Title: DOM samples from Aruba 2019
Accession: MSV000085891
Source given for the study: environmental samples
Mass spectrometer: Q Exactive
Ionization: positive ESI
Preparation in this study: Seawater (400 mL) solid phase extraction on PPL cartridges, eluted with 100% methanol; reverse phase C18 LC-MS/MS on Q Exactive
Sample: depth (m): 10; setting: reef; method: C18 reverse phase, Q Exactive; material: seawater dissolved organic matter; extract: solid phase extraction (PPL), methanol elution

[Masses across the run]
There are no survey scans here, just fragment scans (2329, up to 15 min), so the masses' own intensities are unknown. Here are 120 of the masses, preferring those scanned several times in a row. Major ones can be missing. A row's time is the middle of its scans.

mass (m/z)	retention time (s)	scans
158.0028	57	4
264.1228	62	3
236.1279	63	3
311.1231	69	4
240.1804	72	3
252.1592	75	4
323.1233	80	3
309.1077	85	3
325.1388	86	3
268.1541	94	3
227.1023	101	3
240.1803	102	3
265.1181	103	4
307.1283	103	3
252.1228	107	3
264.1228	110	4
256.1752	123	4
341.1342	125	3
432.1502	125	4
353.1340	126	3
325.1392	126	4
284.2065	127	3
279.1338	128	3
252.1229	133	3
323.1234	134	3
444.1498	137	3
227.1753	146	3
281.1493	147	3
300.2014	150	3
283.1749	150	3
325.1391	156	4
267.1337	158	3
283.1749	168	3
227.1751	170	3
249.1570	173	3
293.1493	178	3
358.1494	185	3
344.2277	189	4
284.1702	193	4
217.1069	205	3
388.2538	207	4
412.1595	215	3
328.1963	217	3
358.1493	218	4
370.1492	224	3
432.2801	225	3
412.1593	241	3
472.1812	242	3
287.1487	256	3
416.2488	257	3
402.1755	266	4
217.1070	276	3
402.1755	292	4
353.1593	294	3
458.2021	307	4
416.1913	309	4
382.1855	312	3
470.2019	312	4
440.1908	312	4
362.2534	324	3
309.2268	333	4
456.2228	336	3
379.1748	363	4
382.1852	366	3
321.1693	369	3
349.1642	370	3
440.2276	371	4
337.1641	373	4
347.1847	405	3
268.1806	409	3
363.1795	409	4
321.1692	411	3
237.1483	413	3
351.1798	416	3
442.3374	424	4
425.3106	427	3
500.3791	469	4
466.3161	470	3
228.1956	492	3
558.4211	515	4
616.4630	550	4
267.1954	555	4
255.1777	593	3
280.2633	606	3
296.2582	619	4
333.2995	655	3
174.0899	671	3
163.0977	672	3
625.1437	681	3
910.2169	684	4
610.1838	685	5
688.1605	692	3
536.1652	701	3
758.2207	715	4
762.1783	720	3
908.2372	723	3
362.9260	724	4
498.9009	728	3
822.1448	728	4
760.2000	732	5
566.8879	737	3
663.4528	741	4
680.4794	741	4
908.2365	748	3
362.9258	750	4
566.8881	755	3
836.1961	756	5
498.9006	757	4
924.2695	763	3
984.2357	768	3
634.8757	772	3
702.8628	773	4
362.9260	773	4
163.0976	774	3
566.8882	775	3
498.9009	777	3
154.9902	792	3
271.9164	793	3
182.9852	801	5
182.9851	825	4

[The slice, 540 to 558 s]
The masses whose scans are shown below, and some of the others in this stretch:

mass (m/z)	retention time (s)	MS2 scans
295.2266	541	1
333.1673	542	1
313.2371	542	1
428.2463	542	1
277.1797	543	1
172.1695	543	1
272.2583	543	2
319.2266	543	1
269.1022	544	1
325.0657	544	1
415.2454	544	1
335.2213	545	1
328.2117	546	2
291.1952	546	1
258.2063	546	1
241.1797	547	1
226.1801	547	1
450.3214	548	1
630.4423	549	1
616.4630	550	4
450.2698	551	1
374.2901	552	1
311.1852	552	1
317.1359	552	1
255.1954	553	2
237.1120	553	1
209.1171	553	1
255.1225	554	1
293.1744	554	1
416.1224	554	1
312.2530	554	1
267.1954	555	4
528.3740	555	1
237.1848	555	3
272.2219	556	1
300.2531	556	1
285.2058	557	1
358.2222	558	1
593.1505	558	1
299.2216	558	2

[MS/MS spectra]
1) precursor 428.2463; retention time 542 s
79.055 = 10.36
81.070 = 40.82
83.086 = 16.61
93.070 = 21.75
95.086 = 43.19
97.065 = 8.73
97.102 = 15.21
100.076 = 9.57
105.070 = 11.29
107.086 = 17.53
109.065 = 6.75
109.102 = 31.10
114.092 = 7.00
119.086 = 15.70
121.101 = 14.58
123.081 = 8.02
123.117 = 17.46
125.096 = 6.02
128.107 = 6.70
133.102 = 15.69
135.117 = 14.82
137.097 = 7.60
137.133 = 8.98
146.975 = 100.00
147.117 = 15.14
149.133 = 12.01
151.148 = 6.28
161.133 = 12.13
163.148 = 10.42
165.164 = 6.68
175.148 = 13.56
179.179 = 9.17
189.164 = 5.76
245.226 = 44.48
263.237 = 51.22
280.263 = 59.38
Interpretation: Ranked ion formulas (unconfirmed): C22H38NO5S+, score 0.84. Under C22H38NO5S+: assigned ions: 280.263 C18H34NO+, 263.237 C18H31O+, 245.226 C18H29+, 189.164 C14H21+, 179.179 C13H23+, 175.148 C13H19+, 165.164 C12H21+, 163.148 C12H19+, 161.133 C12H17+, 151.148 C11H19+, 149.133 C11H17+, 147.117 C11H15+, 146.975 C4H3O4S+, 137.133 C10H17+, 137.097 C9H13O+, 135.117 C10H15+, 133.102 C10H13+, 128.107 C7H14NO+, 125.096 C8H13O+, 123.117 C9H15+, 123.081 C8H11O+, 121.101 C9H13+, 119.086 C9H11+, 114.092 C6H12NO+, 109.102 C8H13+, 109.065 C7H9O+, 107.086 C8H11+, 105.070 C8H9+, 100.076 C5H10NO+, 97.102 C7H13+, 97.065 C6H9O+, 95.086 C7H11+, 93.070 C7H9+, 83.086 C6H11+, 81.070 C6H9+, 79.055 C6H7+.

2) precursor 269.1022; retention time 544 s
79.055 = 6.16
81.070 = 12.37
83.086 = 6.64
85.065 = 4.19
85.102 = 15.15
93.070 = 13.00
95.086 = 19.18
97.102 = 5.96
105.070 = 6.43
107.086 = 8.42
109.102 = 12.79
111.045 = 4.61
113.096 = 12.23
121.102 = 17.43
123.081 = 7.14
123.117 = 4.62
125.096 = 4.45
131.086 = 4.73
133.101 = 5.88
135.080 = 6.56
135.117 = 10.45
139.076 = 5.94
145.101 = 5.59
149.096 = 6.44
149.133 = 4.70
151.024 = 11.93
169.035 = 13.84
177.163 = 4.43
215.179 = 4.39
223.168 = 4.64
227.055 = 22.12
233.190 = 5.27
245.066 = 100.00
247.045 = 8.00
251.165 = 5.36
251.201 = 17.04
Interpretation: Likely metal adduct ion.

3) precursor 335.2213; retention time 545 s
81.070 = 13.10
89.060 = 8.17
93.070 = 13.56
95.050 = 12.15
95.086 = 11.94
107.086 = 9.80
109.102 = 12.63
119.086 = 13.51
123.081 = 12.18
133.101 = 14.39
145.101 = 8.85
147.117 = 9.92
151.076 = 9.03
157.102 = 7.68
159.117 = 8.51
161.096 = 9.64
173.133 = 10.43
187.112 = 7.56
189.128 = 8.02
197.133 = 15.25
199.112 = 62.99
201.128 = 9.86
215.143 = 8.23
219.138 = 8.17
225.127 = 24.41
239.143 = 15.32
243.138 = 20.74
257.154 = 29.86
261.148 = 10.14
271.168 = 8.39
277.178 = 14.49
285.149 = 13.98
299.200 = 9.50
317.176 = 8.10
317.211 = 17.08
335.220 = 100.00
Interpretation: The ion is C20H31O4+.
Assigned peaks: 81.070 C6H9+ | 93.070 C7H9+ | 95.050 C6H7O+ | 95.086 C7H11+ | 107.086 C8H11+ | 109.102 C8H13+ | 119.086 C9H11+ | 123.081 C8H11O+ | 133.101 C10H13+ | 145.101 C11H13+ | 147.117 C11H15+ | 151.076 C9H11O2+ | 157.102 C12H13+ | 159.117 C12H15+ | 161.096 C11H13O+ | 173.133 C13H17+ | 187.112 C13H15O+ | 189.128 C13H17O+ | 201.128 C14H17O+ | 215.143 C15H19O+ | 219.138 C14H19O2+ | 239.143 C17H19O+ | 257.154 C17H21O2+ | 261.148 C16H21O3+ (C4H10O lost) | 317.211 C20H29O3+ (H2O lost) | 335.220 precursor

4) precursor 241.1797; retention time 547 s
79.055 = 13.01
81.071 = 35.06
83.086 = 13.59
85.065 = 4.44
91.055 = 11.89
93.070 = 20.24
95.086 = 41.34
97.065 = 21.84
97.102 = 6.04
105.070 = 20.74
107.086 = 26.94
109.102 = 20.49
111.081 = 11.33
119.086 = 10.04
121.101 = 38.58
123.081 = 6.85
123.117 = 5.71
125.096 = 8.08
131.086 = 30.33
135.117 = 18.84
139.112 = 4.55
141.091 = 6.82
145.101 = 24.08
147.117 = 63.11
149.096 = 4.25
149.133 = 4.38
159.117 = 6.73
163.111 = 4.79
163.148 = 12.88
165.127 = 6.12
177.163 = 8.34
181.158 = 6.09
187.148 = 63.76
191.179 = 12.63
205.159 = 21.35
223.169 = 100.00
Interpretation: A weak lead: FA 14:2;O, C14H24O3, [M+H]+.
Assigned peaks: 79.055 C6H7+ | 81.071 C6H9+ | 83.086 C6H11+ | 85.065 C5H9O+ | 91.055 C7H7+ | 93.070 C7H9+ | 95.086 C7H11+ | 97.065 C6H9O+ | 97.102 C7H13+ | 105.070 C8H9+ | 107.086 C8H11+ | 109.102 C8H13+ | 111.081 C7H11O+ | 119.086 C9H11+ | 121.101 C9H13+ | 123.081 C8H11O+ | 123.117 C9H15+ | 125.096 C8H13O+ | 131.086 C10H11+ | 135.117 C10H15+ | 139.112 C9H15O+ | 141.091 C8H13O2+ | 145.101 C11H13+ | 147.117 C11H15+ | 149.133 C11H17+ (C3H8O3 lost) | 159.117 C12H15+ | 163.148 C12H19+ (C2H6O3 lost) | 165.127 C11H17O+ (C3H8O2 lost) | 177.163 C13H21+ (CH2O2 + H2O lost) | 181.158 C12H21O+ (C2H4O2 lost) | 187.148 C14H19+ (3 H2O lost) | 205.159 C14H21O+ (2 H2O lost) | 223.169 C14H23O2+ (H2O lost)

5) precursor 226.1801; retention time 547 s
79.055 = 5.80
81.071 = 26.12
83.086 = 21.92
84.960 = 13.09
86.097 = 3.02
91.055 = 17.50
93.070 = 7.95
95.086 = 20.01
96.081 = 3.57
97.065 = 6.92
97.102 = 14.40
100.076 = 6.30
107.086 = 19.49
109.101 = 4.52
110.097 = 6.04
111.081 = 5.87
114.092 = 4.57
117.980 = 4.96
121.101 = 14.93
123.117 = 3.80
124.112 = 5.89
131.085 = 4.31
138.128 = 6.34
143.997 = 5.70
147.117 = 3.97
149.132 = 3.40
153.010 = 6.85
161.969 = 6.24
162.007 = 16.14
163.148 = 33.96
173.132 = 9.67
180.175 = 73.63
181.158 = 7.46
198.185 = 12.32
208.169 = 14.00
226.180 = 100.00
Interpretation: The ion is C13H24NO2+.
Assigned peaks: 79.055 C6H7+ | 81.071 C6H9+ | 83.086 C6H11+ | 86.097 C5H12N+ | 91.055 C7H7+ | 93.070 C7H9+ | 95.086 C7H11+ | 96.081 C6H10N+ | 97.065 C6H9O+ | 97.102 C7H13+ | 100.076 C5H10NO+ | 107.086 C8H11+ | 109.101 C8H13+ | 110.097 C7H12N+ | 111.081 C7H11O+ | 114.092 C6H12NO+ | 121.101 C9H13+ | 123.117 C9H15+ | 124.112 C8H14N+ | 131.085 C10H11+ | 138.128 C9H16N+ (C4H8O2 lost) | 147.117 C11H15+ | 149.132 C11H17+ (C2H7NO2 lost) | 163.148 C12H19+ (CH5NO2 lost) | 173.132 C13H17+ (2 H2O + NH3 lost) | 180.175 C12H22N+ (CH2O2 lost) | 181.158 C12H21O+ (CH3NO lost) | 198.185 C12H24NO+ (CO lost) | 208.169 C13H22NO+ (H2O lost) | 226.180 precursor

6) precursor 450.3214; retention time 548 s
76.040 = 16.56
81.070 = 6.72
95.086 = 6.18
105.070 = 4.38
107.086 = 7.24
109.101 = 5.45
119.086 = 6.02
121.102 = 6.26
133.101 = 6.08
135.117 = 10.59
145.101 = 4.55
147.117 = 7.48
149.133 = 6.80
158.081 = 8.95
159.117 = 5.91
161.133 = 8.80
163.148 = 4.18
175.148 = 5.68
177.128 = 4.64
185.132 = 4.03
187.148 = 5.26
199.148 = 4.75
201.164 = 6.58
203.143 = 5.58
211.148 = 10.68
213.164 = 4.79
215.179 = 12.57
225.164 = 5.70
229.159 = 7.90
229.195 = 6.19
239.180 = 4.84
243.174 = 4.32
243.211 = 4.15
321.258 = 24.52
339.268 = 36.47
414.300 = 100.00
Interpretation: Glycoursodeoxycholic acid, CC(CCC(=O)NCC(=O)O)C1CCC2C3C(O)CC4CC(O)CCC4(C)C3CCC12C or a close isomer (C26H43NO5, [M+H]+). Class: Steroids and steroid derivatives.
Assigned peaks: 76.040 C2H6NO2+ | 81.070 C6H9+ | 95.086 C7H11+ | 105.070 C8H9+ | 107.086 C8H11+ | 109.101 C8H13+ | 119.086 C9H11+ | 121.102 C9H13+ | 133.101 C10H13+ | 135.117 C10H15+ | 145.101 C11H13+ | 147.117 C11H15+ | 149.133 C11H17+ | 158.081 C7H12NO3+ | 159.117 C12H15+ | 161.133 C12H17+ | 163.148 C12H19+ | 175.148 C13H19+ | 177.128 C12H17O+ | 185.132 C14H17+ | 187.148 C14H19+ | 199.148 C15H19+ | 201.164 C15H21+ | 203.143 C14H19O+ | 211.148 C16H19+ | 213.164 C16H21+ | 215.179 C16H23+ | 225.164 C17H21+ | 229.159 C16H21O+ | 229.195 C17H25+ | 239.180 C18H23+ | 243.174 C17H23O+ | 243.211 C18H27+ | 321.258 C24H33+ | 339.268 C24H35O+ | 414.300 C26H40NO3+ (2 H2O lost)

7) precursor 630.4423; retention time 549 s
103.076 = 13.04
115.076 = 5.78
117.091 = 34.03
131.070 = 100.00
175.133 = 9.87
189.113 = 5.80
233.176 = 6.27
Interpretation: Likely formula C30H60O12 ([M+NH4]+, ion C30H64NO12+).
Ranked candidates for C30H60O12 [M+NH4]+: CC(O)COC(C)COC(C)COC(C)COC(C)COC(C)COC(C)COC(C)COC(C)COC(C)C(=O)O (in silico): 9% | CC(O)COC(C)COC(C)COC(C)COC(C)COC(C)COC(C)COC(C)COC(C)COCCC(=O)O: 6% | something else: 85%
Assigned peaks: 103.076 C5H11O2+ | 115.076 C6H11O2+ | 117.091 C6H13O2+ | 131.070 C6H11O3+ | 175.133 C9H19O3+ | 189.113 C9H17O4+

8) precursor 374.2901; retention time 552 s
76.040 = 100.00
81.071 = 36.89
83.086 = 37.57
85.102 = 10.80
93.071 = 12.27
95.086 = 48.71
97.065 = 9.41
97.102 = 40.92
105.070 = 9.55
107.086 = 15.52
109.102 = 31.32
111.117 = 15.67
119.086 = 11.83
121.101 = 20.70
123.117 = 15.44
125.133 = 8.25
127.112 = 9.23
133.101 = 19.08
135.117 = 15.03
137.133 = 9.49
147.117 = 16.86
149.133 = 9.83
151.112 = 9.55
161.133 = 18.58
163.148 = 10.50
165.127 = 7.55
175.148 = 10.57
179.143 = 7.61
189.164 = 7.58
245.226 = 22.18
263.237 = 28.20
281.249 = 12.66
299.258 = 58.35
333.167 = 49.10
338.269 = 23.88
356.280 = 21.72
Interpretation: Likely formula C20H39NO5 ([M+H]+, ion C20H40NO5+).
Assigned peaks: 76.040 C2H6NO2+ | 81.071 C6H9+ | 83.086 C6H11+ | 85.102 C6H13+ | 93.071 C7H9+ | 95.086 C7H11+ | 97.065 C6H9O+ | 97.102 C7H13+ | 105.070 C8H9+ | 107.086 C8H11+ | 109.102 C8H13+ | 111.117 C8H15+ | 119.086 C9H11+ | 121.101 C9H13+ | 123.117 C9H15+ | 125.133 C9H17+ | 127.112 C8H15O+ | 133.101 C10H13+ | 135.117 C10H15+ | 137.133 C10H17+ | 147.117 C11H15+ | 149.133 C11H17+ | 151.112 C10H15O+ | 161.133 C12H17+ | 163.148 C12H19+ | 165.127 C11H17O+ | 175.148 C13H19+ | 179.143 C12H19O+ | 189.164 C14H21+ | 245.226 C18H29+ | 263.237 C18H31O+ | 281.249 C18H33O2+ (C2H7NO3 lost) | 299.258 C18H35O3+ (C2H5NO2 lost) | 338.269 C20H36NO3+ (2 H2O lost) | 356.280 C20H38NO4+ (H2O lost)

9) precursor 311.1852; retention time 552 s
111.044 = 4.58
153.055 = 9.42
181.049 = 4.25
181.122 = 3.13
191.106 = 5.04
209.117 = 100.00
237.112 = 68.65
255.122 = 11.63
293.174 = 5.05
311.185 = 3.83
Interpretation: Tentative composition C17H27O5+. Possibly formed in the source.
Assigned peaks: 111.044 C6H7O2+ | 153.055 C8H9O3+ | 181.049 C9H9O4+ | 191.106 C12H15O2+ | 209.117 C12H17O3+ | 237.112 C13H17O4+ (C4H10O lost) | 255.122 C13H19O5+ (C4H8 lost) | 293.174 C17H25O4+ (H2O lost) | 311.185 precursor

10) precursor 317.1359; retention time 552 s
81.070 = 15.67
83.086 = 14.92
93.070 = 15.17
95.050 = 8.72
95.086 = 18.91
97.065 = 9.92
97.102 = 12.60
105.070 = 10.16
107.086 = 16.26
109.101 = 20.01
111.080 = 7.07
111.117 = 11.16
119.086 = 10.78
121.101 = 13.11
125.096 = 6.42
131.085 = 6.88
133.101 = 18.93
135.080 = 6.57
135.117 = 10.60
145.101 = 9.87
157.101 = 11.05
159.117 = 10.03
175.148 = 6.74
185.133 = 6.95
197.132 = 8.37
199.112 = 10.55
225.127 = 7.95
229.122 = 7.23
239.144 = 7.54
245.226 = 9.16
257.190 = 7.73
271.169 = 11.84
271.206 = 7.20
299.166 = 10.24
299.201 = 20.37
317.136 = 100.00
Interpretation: Likely formula C16H22O5 ([M+Na]+, ion C16H22NaO5+). This scan alone may not settle the call.
Assigned peaks: 81.070 C6H9+ | 83.086 C6H11+ | 93.070 C7H9+ | 95.050 C6H7O+ | 95.086 C7H11+ | 97.065 C6H9O+ | 97.102 C7H13+ | 105.070 C8H9+ | 107.086 C8H11+ | 109.101 C8H13+ | 111.080 C7H11O+ | 111.117 C8H15+ | 119.086 C9H11+ | 121.101 C9H13+ | 125.096 C8H13O+ | 131.085 C10H11+ | 133.101 C10H13+ | 135.080 C9H11O+ | 135.117 C10H15+ | 145.101 C11H13+ | 157.101 C12H13+ | 159.117 C12H15+ | 175.148 C13H19+ | 185.133 C14H17+ | 197.132 C15H17+ | 199.112 C14H15O+ | 225.127 C16H17O+ | 229.122 C15H17O2+ | 317.136 precursor

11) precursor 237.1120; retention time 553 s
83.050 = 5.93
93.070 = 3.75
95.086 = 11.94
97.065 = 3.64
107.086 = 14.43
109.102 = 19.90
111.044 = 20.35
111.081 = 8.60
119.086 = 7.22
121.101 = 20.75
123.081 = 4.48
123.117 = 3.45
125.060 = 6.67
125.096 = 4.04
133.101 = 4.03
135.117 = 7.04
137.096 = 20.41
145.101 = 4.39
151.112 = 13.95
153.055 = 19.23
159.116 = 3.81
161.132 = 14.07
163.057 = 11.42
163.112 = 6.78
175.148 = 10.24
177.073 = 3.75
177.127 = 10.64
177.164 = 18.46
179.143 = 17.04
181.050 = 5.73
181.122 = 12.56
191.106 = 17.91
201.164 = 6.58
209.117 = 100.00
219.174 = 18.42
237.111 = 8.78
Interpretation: The ion is C13H17O4+.
Assigned peaks: 83.050 C5H7O+ | 95.086 C7H11+ | 107.086 C8H11+ | 109.102 C8H13+ | 111.044 C6H7O2+ | 111.081 C7H11O+ | 119.086 C9H11+ | 121.101 C9H13+ | 123.081 C8H11O+ | 125.060 C7H9O2+ | 125.096 C8H13O+ | 133.101 C10H13+ | 135.117 C10H15+ | 137.096 C9H13O+ | 145.101 C11H13+ (C2H4O4 lost) | 151.112 C10H15O+ (C3H2O3 lost) | 153.055 C8H9O3+ (C5H8O lost) | 163.112 C11H15O+ (C2H2O3 lost) | 181.050 C9H9O4+ (C4H8 lost) | 181.122 C11H17O2+ (C2O2 lost) | 191.106 C12H15O2+ (CH2O2 lost) | 209.117 C12H17O3+ (CO lost) | 237.111 precursor

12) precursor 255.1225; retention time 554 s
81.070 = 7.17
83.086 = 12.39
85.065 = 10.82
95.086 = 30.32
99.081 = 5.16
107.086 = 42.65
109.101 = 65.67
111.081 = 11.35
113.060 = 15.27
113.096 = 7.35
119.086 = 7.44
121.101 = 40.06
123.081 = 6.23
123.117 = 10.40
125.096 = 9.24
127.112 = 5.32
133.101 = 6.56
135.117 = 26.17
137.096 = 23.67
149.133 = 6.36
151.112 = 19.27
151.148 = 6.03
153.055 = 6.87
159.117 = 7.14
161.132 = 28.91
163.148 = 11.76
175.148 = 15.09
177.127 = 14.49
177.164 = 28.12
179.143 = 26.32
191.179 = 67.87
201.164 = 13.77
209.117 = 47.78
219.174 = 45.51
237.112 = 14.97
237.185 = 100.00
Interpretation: Tentative composition C13H19O5+.
Assigned peaks: 81.070 C6H9+ | 83.086 C6H11+ | 85.065 C5H9O+ | 95.086 C7H11+ | 99.081 C6H11O+ | 107.086 C8H11+ | 109.101 C8H13+ | 111.081 C7H11O+ | 113.060 C6H9O2+ | 113.096 C7H13O+ | 119.086 C9H11+ | 121.101 C9H13+ | 123.081 C8H11O+ | 123.117 C9H15+ | 125.096 C8H13O+ | 127.112 C8H15O+ | 133.101 C10H13+ | 135.117 C10H15+ | 137.096 C9H13O+ | 149.133 C11H17+ | 151.112 C10H15O+ | 153.055 C8H9O3+ | 159.117 C12H15+ (CH4O5 lost) | 177.127 C12H17O+ (CH2O4 lost) | 209.117 C12H17O3+ (CH2O2 lost) | 237.112 C13H17O4+ (H2O lost)

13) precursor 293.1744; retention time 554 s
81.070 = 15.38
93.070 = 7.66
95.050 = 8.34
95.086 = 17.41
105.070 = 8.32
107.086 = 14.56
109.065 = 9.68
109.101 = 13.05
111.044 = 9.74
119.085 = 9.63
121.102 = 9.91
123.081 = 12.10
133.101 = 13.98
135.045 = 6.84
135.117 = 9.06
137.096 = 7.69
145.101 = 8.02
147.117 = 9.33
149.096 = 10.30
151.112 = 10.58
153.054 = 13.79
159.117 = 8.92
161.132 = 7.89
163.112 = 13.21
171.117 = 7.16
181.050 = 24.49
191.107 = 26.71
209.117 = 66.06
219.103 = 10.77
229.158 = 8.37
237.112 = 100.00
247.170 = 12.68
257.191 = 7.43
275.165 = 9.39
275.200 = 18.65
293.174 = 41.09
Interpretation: The ion is C17H25O4+. Possibly formed in the source.
Assigned peaks: 81.070 C6H9+ | 93.070 C7H9+ | 95.050 C6H7O+ | 95.086 C7H11+ | 105.070 C8H9+ | 107.086 C8H11+ | 109.065 C7H9O+ | 109.101 C8H13+ | 111.044 C6H7O2+ | 119.085 C9H11+ | 121.102 C9H13+ | 123.081 C8H11O+ | 133.101 C10H13+ | 135.045 C8H7O2+ | 135.117 C10H15+ | 137.096 C9H13O+ | 145.101 C11H13+ | 147.117 C11H15+ | 149.096 C10H13O+ | 151.112 C10H15O+ | 153.054 C8H9O3+ | 159.117 C12H15+ | 161.132 C12H17+ | 163.112 C11H15O+ | 171.117 C13H15+ | 181.050 C9H9O4+ | 191.107 C12H15O2+ | 209.117 C12H17O3+ (C5H8O lost) | 219.103 C13H15O3+ (C4H10O lost) | 229.158 C16H21O+ (CH2O2 + H2O lost) | 237.112 C13H17O4+ (C4H8 lost) | 247.170 C16H23O2+ (CH2O2 lost) | 275.165 C17H23O3+ (H2O lost) | 293.174 precursor

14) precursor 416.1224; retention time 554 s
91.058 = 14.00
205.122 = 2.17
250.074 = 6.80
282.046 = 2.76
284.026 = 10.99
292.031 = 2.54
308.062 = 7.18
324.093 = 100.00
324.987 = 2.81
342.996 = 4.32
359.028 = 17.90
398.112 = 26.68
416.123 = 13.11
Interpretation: Neutral losses: H2O to 398.112. Ranked ion formulas (unconfirmed): C18H27ClN3O2S2+, score 0.09.

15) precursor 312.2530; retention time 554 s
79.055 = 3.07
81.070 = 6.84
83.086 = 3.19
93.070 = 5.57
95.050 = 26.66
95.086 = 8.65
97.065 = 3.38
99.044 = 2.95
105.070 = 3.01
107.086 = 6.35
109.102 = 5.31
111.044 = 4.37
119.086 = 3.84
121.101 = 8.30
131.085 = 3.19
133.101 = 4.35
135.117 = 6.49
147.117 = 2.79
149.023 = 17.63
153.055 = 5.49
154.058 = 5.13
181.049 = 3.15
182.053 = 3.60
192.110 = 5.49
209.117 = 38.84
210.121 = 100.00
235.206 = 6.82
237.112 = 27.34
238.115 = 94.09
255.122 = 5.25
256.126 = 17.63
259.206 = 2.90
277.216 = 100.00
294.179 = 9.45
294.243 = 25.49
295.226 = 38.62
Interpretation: The ion is C18H34NO3+. Much of the strong signal is not assigned to this ion.

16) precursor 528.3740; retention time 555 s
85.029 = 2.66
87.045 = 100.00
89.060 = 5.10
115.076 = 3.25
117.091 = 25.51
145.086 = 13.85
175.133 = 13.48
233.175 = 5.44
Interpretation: Likely formula C25H50O10 ([M+NH4]+, ion C25H54NO10+).
Assigned peaks: 87.045 C4H7O2+ | 89.060 C4H9O2+ | 117.091 C6H13O2+ | 145.086 C7H13O3+ | 175.133 C9H19O3+ | 233.175 C12H25O4+

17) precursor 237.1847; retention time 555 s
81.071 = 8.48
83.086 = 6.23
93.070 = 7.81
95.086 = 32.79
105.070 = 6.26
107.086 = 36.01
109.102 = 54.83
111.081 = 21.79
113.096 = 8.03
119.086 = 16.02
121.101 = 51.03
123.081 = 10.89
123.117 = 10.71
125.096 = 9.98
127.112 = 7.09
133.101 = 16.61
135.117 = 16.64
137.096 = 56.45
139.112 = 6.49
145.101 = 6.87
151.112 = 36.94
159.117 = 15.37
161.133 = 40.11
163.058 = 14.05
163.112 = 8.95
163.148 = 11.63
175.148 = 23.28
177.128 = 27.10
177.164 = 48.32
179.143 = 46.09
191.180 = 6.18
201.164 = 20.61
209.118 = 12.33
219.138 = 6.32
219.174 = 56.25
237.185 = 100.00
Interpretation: The ion is C15H25O2+. Class: Prenol lipids.
Assigned peaks: 81.071 C6H9+ | 83.086 C6H11+ | 93.070 C7H9+ | 95.086 C7H11+ | 105.070 C8H9+ | 107.086 C8H11+ | 109.102 C8H13+ | 111.081 C7H11O+ | 113.096 C7H13O+ | 119.086 C9H11+ | 121.101 C9H13+ | 123.081 C8H11O+ | 123.117 C9H15+ | 125.096 C8H13O+ | 127.112 C8H15O+ | 133.101 C10H13+ | 135.117 C10H15+ | 137.096 C9H13O+ | 139.112 C9H15O+ (C6H10O lost) | 151.112 C10H15O+ (C5H10O lost) | 159.117 C12H15+ | 161.133 C12H17+ (C3H8O2 lost) | 163.112 C11H15O+ (C4H10O lost) | 163.148 C12H19+ (C3H6O2 lost) | 175.148 C13H19+ (C2H6O2 lost) | 177.128 C12H17O+ (C3H8O lost) | 177.164 C13H21+ (C2H4O2 lost) | 179.143 C12H19O+ (C3H6O lost) | 191.180 C14H23+ (CH2O2 lost) | 201.164 C15H21+ (2 H2O lost) | 219.174 C15H23O+ (H2O lost) | 237.185 precursor

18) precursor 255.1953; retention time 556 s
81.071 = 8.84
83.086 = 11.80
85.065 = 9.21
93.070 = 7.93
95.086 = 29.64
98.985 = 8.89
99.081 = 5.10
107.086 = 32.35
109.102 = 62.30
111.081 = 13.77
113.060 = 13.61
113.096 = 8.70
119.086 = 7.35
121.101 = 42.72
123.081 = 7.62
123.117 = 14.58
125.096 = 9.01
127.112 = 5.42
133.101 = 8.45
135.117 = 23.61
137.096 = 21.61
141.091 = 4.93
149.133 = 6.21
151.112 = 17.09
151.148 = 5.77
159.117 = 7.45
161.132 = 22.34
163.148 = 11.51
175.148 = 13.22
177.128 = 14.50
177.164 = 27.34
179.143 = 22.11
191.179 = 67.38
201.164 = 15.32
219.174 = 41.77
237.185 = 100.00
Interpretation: The ion is C15H27O3+.
Assigned peaks: 81.071 C6H9+ | 83.086 C6H11+ | 85.065 C5H9O+ | 93.070 C7H9+ | 95.086 C7H11+ | 99.081 C6H11O+ | 107.086 C8H11+ | 109.102 C8H13+ | 111.081 C7H11O+ | 113.060 C6H9O2+ | 113.096 C7H13O+ | 119.086 C9H11+ | 121.101 C9H13+ | 123.081 C8H11O+ | 123.117 C9H15+ | 125.096 C8H13O+ | 127.112 C8H15O+ | 133.101 C10H13+ | 135.117 C10H15+ | 137.096 C9H13O+ | 141.091 C8H13O2+ | 149.133 C11H17+ | 151.112 C10H15O+ | 151.148 C11H19+ | 159.117 C12H15+ | 161.132 C12H17+ | 163.148 C12H19+ (C3H8O3 lost) | 175.148 C13H19+ | 177.128 C12H17O+ | 177.164 C13H21+ (C2H6O3 lost) | 179.143 C12H19O+ (C3H8O2 lost) | 191.179 C14H23+ (CH2O2 + H2O lost) | 201.164 C15H21+ (3 H2O lost) | 219.174 C15H23O+ (2 H2O lost) | 237.185 C15H25O2+ (H2O lost)

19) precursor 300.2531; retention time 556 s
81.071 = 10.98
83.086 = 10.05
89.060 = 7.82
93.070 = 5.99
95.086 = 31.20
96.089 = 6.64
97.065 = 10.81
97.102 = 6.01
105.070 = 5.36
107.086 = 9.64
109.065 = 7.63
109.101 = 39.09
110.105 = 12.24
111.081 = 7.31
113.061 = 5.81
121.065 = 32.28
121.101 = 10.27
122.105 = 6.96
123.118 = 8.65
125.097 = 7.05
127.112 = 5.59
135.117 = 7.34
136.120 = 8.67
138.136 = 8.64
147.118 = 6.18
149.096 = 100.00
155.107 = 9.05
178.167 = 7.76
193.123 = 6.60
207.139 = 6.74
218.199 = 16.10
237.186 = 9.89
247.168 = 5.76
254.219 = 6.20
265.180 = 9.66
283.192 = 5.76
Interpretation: Likely formula C17H30O3 ([M+NH4]+, ion C17H34NO3+).
Assigned peaks: 81.071 C6H9+ | 83.086 C6H11+ | 93.070 C7H9+ | 95.086 C7H11+ | 97.065 C6H9O+ | 97.102 C7H13+ | 105.070 C8H9+ | 107.086 C8H11+ | 109.065 C7H9O+ | 109.101 C8H13+ | 111.081 C7H11O+ | 113.061 C6H9O2+ | 121.065 C8H9O+ | 121.101 C9H13+ | 123.118 C9H15+ | 125.097 C8H13O+ | 127.112 C8H15O+ | 135.117 C10H15+ | 147.118 C11H15+ | 149.096 C10H13O+ | 155.107 C9H15O2+

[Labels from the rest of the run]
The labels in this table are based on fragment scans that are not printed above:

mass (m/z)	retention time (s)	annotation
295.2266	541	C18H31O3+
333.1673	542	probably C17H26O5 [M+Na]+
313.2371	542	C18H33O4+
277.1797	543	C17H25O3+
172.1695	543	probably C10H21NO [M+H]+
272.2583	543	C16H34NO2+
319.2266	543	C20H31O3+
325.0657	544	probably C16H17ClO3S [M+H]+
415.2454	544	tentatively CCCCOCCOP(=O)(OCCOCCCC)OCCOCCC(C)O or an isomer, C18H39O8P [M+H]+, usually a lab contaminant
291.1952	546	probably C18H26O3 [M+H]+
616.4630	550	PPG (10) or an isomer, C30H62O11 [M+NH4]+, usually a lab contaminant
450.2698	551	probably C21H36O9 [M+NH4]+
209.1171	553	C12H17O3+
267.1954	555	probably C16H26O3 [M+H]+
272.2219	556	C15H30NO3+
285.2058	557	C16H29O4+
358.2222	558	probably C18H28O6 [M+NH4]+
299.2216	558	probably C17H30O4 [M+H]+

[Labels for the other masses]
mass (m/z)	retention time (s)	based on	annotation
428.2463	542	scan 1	not assigned
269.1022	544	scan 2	probably a metal adduct ion
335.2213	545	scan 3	C20H31O4+
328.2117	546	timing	probably [M+NH4]+ of the molecule that gives 333.1673 (C17H26O5)
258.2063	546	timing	probably [M+NH4]+ of the molecule that gives 241.1797 (tentatively FA 14:2;O)
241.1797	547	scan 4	tentatively FA 14:2;O, C14H24O3 [M+H]+
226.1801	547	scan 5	C13H24NO2+
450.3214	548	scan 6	Glycoursodeoxycholic acid or an isomer, C26H43NO5 [M+H]+
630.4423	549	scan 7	probably C30H60O12 [M+NH4]+
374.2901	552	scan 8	probably C20H39NO5 [M+H]+
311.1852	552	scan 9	tentatively C17H27O5+
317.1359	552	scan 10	probably C16H22O5 [M+Na]+
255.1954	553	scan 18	C15H27O3+
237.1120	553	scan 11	C13H17O4+
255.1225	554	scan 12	tentatively C13H19O5+
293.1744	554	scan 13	C17H25O4+
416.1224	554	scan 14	not assigned
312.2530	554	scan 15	probably C18H34NO3+ (the spectrum may be mixed)
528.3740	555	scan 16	probably C25H50O10 [M+NH4]+
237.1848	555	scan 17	C15H25O2+
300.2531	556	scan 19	probably C17H30O3 [M+NH4]+
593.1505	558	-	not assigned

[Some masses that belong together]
- At 542 s, 2 masses probably come from one molecule, C17H26O5: 333.1673 [M+Na]+ and 328.2117 [M+NH4]+.
- At 547 s, 2 masses probably come from one molecule, tentatively FA 14:2;O (C14H24O3): 241.1797 [M+H]+ and 258.2063 [M+NH4]+.